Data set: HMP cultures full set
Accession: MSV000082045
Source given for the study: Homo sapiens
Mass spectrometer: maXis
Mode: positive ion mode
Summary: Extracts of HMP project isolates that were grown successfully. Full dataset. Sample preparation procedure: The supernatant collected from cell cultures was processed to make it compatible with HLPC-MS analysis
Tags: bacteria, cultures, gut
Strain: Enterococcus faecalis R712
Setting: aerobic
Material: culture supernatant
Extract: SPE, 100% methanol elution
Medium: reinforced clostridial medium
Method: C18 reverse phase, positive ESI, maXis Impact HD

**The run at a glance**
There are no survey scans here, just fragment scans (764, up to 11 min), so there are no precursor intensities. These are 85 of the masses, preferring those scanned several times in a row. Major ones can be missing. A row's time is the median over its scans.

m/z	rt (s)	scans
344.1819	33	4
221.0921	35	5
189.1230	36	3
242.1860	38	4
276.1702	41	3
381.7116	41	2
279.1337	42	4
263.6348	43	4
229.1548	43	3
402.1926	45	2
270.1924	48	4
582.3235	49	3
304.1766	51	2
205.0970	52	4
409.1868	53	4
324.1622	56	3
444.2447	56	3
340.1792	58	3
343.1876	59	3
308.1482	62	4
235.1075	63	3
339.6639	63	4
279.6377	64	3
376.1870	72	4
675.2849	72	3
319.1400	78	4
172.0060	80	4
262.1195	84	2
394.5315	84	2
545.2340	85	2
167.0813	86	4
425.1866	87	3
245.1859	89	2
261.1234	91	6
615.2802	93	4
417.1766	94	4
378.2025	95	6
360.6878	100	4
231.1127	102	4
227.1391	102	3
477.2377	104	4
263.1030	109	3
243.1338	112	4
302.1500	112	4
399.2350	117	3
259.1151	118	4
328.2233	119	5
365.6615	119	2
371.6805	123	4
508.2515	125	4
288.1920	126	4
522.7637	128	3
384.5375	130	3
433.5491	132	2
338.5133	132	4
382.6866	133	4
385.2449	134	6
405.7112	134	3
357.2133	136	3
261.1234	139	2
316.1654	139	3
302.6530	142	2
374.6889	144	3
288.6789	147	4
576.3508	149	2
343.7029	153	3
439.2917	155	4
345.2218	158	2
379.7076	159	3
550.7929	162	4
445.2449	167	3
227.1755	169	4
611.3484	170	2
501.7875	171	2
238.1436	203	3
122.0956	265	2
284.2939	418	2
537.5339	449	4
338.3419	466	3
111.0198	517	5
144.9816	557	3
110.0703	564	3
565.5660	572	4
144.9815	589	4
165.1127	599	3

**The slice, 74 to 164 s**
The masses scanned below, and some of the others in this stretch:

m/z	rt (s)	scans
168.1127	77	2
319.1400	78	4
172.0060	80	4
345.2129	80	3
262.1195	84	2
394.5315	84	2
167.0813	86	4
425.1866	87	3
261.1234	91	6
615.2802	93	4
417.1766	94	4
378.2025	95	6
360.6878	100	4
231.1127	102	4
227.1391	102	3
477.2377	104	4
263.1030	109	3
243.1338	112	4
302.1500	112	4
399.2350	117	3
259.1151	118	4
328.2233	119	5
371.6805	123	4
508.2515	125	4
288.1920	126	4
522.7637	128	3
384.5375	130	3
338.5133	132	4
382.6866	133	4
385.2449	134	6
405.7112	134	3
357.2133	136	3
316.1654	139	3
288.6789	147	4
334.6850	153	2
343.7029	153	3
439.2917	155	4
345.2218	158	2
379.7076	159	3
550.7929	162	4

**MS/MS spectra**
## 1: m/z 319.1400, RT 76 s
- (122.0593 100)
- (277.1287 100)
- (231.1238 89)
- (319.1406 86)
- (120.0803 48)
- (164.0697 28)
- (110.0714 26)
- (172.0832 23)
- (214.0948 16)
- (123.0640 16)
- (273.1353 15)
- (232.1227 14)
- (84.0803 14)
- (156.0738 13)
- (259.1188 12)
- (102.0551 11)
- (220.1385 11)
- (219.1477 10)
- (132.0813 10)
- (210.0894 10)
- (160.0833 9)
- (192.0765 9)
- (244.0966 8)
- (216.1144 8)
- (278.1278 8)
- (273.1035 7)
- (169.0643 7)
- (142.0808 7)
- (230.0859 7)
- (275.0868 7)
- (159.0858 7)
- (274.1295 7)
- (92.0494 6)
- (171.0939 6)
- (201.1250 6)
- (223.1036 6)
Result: Ion C15H19N4O4+, likely [M+H]+ of C15H18N4O4; structure open. Likely class: Carboxylic acids and derivatives.
Chance of each structure for C15H18N4O4 [M+H]+:
CC(=O)c1cccn1CCC(=O)NC(Cc1cnc[nH]1)C(=O)O (in silico) (17%)
none of these (83%)
Assigned peaks:
319.1406: C15H19N4O4+ (precursor)
277.1287: C13H17N4O3+
273.1353: C14H17N4O2+
259.1188: C13H15N4O2+
244.0966: C14H14NO3+
231.1238: C12H15N4O+
219.1477: C13H19N2O+
214.0948: C9H14N2O4+•
192.0765: C9H10N3O2+
169.0643: C12H9O+
164.0697: C9H10NO2+
132.0813: C9H10N+
122.0593: C7H8NO+
110.0714: C5H8N3+
102.0551: C4H8NO2+
92.0494: C6H6N+
84.0803: C5H10N+

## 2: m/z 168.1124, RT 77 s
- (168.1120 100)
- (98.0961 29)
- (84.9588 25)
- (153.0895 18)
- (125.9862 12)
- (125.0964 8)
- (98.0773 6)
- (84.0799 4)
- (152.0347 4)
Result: Composition C8H14N3O+; not identified further. This scan alone may not settle the call.

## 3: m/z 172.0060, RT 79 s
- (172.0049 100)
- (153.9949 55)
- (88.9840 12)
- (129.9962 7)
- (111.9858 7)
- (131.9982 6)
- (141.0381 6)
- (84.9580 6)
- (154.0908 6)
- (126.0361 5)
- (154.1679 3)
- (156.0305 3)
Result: Ion C6H6NO3S+, likely [M+H]+ of C6H5NO3S; structure open.
Assigned peaks:
172.0049: C6H6NO3S+ (precursor)
153.9949: C6H4NO2S+
129.9962: C4H4NO2S+
111.9858: C4H2NOS+

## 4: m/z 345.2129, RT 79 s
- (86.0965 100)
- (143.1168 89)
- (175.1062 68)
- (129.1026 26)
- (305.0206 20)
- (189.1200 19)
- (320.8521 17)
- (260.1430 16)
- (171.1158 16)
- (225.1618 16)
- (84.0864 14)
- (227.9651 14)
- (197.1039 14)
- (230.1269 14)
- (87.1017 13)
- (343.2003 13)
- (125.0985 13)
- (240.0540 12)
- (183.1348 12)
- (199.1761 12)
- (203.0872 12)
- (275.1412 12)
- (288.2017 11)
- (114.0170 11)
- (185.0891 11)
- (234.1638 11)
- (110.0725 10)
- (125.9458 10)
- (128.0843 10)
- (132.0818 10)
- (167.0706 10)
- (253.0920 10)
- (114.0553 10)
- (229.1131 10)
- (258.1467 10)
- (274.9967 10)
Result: Tentative composition C15H29N4O5+.
Assigned peaks:
230.1269: C13H16N3O+
175.1062: C7H15N2O3+
171.1158: C13H15+
167.0706: C9H11O3+
143.1168: C7H15N2O+
129.1026: C6H13N2O+
114.0553: C5H8NO2+
86.0965: C5H12N+

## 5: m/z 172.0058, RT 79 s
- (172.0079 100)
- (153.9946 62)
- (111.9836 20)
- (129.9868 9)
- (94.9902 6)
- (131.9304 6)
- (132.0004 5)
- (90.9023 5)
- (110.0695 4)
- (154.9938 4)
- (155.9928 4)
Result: Neutral losses: H2O to 153.9946, C2H4O2 to 111.9836. Formula candidates: C6H6NO3S+, score 0.77. If right, neutral C6H5NO3S, [M+H]+. Under C6H6NO3S+: fragments: 153.9946 C6H4NO2S+, 111.9836 C4H2NOS+. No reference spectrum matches.

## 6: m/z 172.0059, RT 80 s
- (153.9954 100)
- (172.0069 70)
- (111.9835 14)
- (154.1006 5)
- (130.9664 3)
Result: Ion C6H6NO3S+, likely [M+H]+ of C6H5NO3S; structure open. This scan alone may not settle the call.
Chance of each structure for C6H5NO3S [M+H]+:
2-acetyl-1,3-thiazole-4-carboxylic acid, CC(=O)c1nc(C(=O)O)cs1 (33%)
none of these (67%)
Assigned peaks:
172.0069: C6H6NO3S+ (precursor)
153.9954: C6H4NO2S+

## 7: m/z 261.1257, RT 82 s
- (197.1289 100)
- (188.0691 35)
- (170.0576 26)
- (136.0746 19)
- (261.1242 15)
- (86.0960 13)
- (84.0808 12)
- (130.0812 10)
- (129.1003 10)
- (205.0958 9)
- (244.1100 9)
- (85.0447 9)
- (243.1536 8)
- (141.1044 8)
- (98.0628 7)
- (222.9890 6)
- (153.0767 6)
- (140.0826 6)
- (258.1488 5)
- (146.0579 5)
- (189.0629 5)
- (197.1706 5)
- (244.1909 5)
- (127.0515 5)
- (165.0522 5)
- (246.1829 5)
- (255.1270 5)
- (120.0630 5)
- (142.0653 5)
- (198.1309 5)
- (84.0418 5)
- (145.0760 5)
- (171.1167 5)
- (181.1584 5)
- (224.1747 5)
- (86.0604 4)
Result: Ion C11H21N2O3S+, likely [M+H]+ of C11H20N2O3S; structure open. This scan alone may not settle the call.
Assigned peaks:
261.1242: C11H21N2O3S+ (precursor)
197.1289: C10H17N2O2+
145.0760: C9H9N2+
142.0653: C10H8N+
136.0746: C8H10NO+
86.0960: C5H12N+
86.0604: C4H8NO+
84.0808: C5H10N+

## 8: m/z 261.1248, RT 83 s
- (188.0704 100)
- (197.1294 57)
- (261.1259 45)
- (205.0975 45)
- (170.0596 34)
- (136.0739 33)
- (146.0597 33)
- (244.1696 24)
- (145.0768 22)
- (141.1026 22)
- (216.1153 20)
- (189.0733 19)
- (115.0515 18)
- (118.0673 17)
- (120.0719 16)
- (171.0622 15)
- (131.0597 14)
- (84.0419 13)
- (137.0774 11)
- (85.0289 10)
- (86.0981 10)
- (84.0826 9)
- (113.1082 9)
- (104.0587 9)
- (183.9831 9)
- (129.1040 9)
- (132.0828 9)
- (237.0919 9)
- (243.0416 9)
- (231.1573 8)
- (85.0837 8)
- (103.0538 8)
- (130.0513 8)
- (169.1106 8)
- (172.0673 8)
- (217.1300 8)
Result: [M+H]+ of C14H16N2O3; a weak lead is cyclo(tyrosyl-prolyl), O=C1NC(Cc2ccc(O)cc2)C(=O)N2CCCC12 or something close to it. This scan alone may not settle the call.
Assigned peaks:
205.0975: C11H13N2O2+
188.0704: C11H10NO2+
170.0596: C11H8NO+
146.0597: C9H8NO+
145.0768: C9H9N2+
141.1026: C7H13N2O+
131.0597: C8H7N2+
113.1082: C6H13N2+
103.0538: C8H7+
85.0289: C4H5O2+

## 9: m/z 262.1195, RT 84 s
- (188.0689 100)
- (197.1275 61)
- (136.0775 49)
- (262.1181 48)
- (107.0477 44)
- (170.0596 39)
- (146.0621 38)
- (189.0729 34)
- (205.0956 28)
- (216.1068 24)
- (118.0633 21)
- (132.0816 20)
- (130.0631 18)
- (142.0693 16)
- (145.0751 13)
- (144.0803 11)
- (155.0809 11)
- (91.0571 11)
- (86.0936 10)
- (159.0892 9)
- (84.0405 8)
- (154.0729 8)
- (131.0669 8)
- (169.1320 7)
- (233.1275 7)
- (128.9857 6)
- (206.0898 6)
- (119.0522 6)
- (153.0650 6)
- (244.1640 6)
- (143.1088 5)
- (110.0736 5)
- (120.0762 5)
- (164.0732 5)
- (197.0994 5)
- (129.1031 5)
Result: [M+H]+ of C13H15N3O3; a weak lead is Glycyl-tryptophan, NCC(=O)NC(Cc1c[nH]c2ccccc12)C(=O)O or something close to it. Likely class: Carboxylic acids and derivatives.
Assigned peaks:
262.1181: C13H16N3O3+ (precursor)
205.0956: C11H13N2O2+
188.0689: C11H10NO2+
170.0596: C11H8NO+
155.0809: C7H11N2O2+
153.0650: C7H9N2O2+
145.0751: C9H9N2+
144.0803: C10H10N+
132.0816: C9H10N+

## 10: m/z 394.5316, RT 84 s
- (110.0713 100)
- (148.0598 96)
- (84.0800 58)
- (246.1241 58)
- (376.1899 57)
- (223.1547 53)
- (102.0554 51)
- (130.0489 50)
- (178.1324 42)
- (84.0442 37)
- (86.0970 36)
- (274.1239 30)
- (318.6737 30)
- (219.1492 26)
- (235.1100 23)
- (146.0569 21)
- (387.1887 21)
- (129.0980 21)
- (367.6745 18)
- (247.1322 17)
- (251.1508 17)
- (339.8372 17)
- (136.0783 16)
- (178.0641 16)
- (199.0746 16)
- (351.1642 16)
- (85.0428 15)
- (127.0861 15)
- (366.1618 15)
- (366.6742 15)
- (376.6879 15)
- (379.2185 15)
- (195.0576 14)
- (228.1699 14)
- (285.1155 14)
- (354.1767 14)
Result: Low-mass fragments fit 102.0554 C4H8NO2+, 86.0970 C5H12N+, 84.0800 C5H10N+, 84.0442 C4H6NO+. Commonly read as 86.0970 (leucine or isoleucine immonium), 84.0800 (lysine or pipecolate immonium), 84.0442 (glutamate or glutamine fragment), though other structures fit. No confident formula. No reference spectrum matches.

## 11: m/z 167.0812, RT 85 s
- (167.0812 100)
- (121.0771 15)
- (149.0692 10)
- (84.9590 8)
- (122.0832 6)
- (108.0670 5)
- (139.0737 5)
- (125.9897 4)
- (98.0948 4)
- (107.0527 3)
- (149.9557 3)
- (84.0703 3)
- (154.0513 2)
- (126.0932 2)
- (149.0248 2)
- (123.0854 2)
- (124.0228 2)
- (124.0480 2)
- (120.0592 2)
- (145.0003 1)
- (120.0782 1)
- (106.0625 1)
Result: Composition C8H11N2O2+; not identified further. This scan alone may not settle the call.

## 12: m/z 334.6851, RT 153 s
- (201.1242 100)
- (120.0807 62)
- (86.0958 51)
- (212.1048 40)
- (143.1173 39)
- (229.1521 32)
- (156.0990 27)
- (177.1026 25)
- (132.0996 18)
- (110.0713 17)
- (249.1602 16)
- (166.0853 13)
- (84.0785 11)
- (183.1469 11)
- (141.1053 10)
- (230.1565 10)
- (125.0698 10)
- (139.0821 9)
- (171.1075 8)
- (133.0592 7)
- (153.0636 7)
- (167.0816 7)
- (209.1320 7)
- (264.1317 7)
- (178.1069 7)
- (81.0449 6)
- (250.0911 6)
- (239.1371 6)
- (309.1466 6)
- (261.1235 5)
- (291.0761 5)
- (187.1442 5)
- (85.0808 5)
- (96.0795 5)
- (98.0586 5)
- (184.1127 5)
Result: Low-mass fragments fit 86.0958 C5H12N+, 81.0449 C4H5N2+. Commonly read as 86.0958 (leucine or isoleucine immonium), though other structures fit. No confident formula. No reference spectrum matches.

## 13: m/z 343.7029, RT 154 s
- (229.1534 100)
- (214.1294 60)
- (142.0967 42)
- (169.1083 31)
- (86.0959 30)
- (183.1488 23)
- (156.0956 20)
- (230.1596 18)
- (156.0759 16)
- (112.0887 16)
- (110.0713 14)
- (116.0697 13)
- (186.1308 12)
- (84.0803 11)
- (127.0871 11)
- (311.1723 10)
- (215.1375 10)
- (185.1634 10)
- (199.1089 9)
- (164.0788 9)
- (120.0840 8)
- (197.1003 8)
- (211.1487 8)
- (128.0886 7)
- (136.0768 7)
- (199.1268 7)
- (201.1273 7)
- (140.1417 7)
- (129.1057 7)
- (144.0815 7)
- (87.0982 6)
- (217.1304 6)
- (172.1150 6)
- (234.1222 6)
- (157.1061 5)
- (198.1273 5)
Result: Low-mass fragments fit 127.0871 C6H11N2O+, 116.0697 C5H10NO2+, 86.0959 C5H12N+, 84.0803 C5H10N+. Commonly read as 86.0959 (leucine or isoleucine immonium), though other structures fit. No confident formula. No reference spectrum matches.

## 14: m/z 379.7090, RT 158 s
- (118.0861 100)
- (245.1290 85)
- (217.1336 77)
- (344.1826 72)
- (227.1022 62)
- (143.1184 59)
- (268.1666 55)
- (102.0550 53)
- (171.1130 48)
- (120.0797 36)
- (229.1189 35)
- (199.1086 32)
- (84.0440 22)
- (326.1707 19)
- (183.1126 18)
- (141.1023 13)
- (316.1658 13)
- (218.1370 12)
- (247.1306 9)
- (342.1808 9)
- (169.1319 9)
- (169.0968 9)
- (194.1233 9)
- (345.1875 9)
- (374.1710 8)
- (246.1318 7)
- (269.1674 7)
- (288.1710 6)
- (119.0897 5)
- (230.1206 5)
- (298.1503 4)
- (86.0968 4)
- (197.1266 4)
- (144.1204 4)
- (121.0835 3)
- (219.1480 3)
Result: Low-mass fragments fit 143.1184 C7H15N2O+, 118.0861 C5H12NO2+, 102.0550 C4H8NO2+, 84.0440 C4H6NO+. Commonly read as 84.0440 (glutamate or glutamine fragment), though other structures fit. No confident formula. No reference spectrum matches.

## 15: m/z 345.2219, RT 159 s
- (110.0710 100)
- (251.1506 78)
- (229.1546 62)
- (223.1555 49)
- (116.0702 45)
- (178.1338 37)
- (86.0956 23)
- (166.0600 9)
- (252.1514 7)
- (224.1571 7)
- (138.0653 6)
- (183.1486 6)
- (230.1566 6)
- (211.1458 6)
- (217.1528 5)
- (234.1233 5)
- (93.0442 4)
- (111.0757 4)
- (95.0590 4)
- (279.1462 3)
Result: Reads as magnesium adduct ion (MgC13H34N2O5Na+).

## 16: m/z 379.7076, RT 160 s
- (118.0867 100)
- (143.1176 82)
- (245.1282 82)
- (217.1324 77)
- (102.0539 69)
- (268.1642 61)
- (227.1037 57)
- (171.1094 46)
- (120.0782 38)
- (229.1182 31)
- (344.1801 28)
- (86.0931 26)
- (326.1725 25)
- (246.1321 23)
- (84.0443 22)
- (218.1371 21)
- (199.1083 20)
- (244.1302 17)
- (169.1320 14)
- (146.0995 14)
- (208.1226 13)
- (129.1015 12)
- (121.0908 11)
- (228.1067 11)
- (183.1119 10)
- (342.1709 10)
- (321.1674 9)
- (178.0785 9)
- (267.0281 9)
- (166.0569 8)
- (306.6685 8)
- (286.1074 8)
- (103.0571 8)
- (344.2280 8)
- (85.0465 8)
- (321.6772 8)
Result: Low-mass fragments fit 118.0867 C5H12NO2+, 102.0539 C4H8NO2+, 84.0443 C4H6NO+. Commonly read as 84.0443 (glutamate or glutamine fragment), though other structures fit. No confident formula. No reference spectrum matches.

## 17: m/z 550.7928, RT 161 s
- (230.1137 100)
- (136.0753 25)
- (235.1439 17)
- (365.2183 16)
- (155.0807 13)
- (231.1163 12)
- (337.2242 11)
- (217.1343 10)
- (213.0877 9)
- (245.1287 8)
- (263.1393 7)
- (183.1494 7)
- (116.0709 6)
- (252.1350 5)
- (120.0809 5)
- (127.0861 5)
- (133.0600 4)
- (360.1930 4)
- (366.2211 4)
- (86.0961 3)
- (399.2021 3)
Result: Low-mass fragments fit 116.0709 C5H10NO2+. No confident formula. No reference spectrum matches.

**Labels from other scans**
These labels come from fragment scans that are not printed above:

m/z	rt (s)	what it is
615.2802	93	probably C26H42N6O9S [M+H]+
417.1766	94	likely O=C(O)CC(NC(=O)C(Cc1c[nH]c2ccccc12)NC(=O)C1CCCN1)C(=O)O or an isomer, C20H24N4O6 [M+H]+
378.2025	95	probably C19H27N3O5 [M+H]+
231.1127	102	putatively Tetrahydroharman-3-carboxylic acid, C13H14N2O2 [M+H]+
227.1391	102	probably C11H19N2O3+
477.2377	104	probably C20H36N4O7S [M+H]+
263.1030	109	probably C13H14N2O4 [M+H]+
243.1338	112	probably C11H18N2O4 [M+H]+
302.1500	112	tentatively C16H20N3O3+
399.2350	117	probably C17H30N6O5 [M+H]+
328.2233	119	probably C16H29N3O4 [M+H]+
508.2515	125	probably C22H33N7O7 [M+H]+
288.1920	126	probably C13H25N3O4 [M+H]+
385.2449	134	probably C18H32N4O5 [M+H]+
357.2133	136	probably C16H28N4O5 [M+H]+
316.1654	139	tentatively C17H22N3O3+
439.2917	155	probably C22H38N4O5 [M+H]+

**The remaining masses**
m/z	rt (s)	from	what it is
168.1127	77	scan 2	probably C8H14N3O+
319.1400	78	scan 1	probably C15H18N4O4 [M+H]+
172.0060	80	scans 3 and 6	probably C6H5NO3S [M+H]+
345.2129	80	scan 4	tentatively C15H29N4O5+
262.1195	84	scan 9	tentatively Glycyl-tryptophan or an isomer, C13H15N3O3 [M+H]+
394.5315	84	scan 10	unlabelled
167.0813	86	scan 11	probably C8H11N2O2+
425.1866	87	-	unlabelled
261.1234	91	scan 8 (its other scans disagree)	tentatively cyclo(tyrosyl-prolyl) or an isomer, C14H16N2O3 [M+H]+
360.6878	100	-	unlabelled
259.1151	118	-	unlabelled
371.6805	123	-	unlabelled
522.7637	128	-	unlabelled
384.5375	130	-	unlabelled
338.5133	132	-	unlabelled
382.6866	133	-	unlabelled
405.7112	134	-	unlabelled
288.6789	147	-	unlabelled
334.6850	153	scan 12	unlabelled
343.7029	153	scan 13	unlabelled
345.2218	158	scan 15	probably a magnesium adduct ion
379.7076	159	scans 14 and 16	unlabelled
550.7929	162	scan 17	unlabelled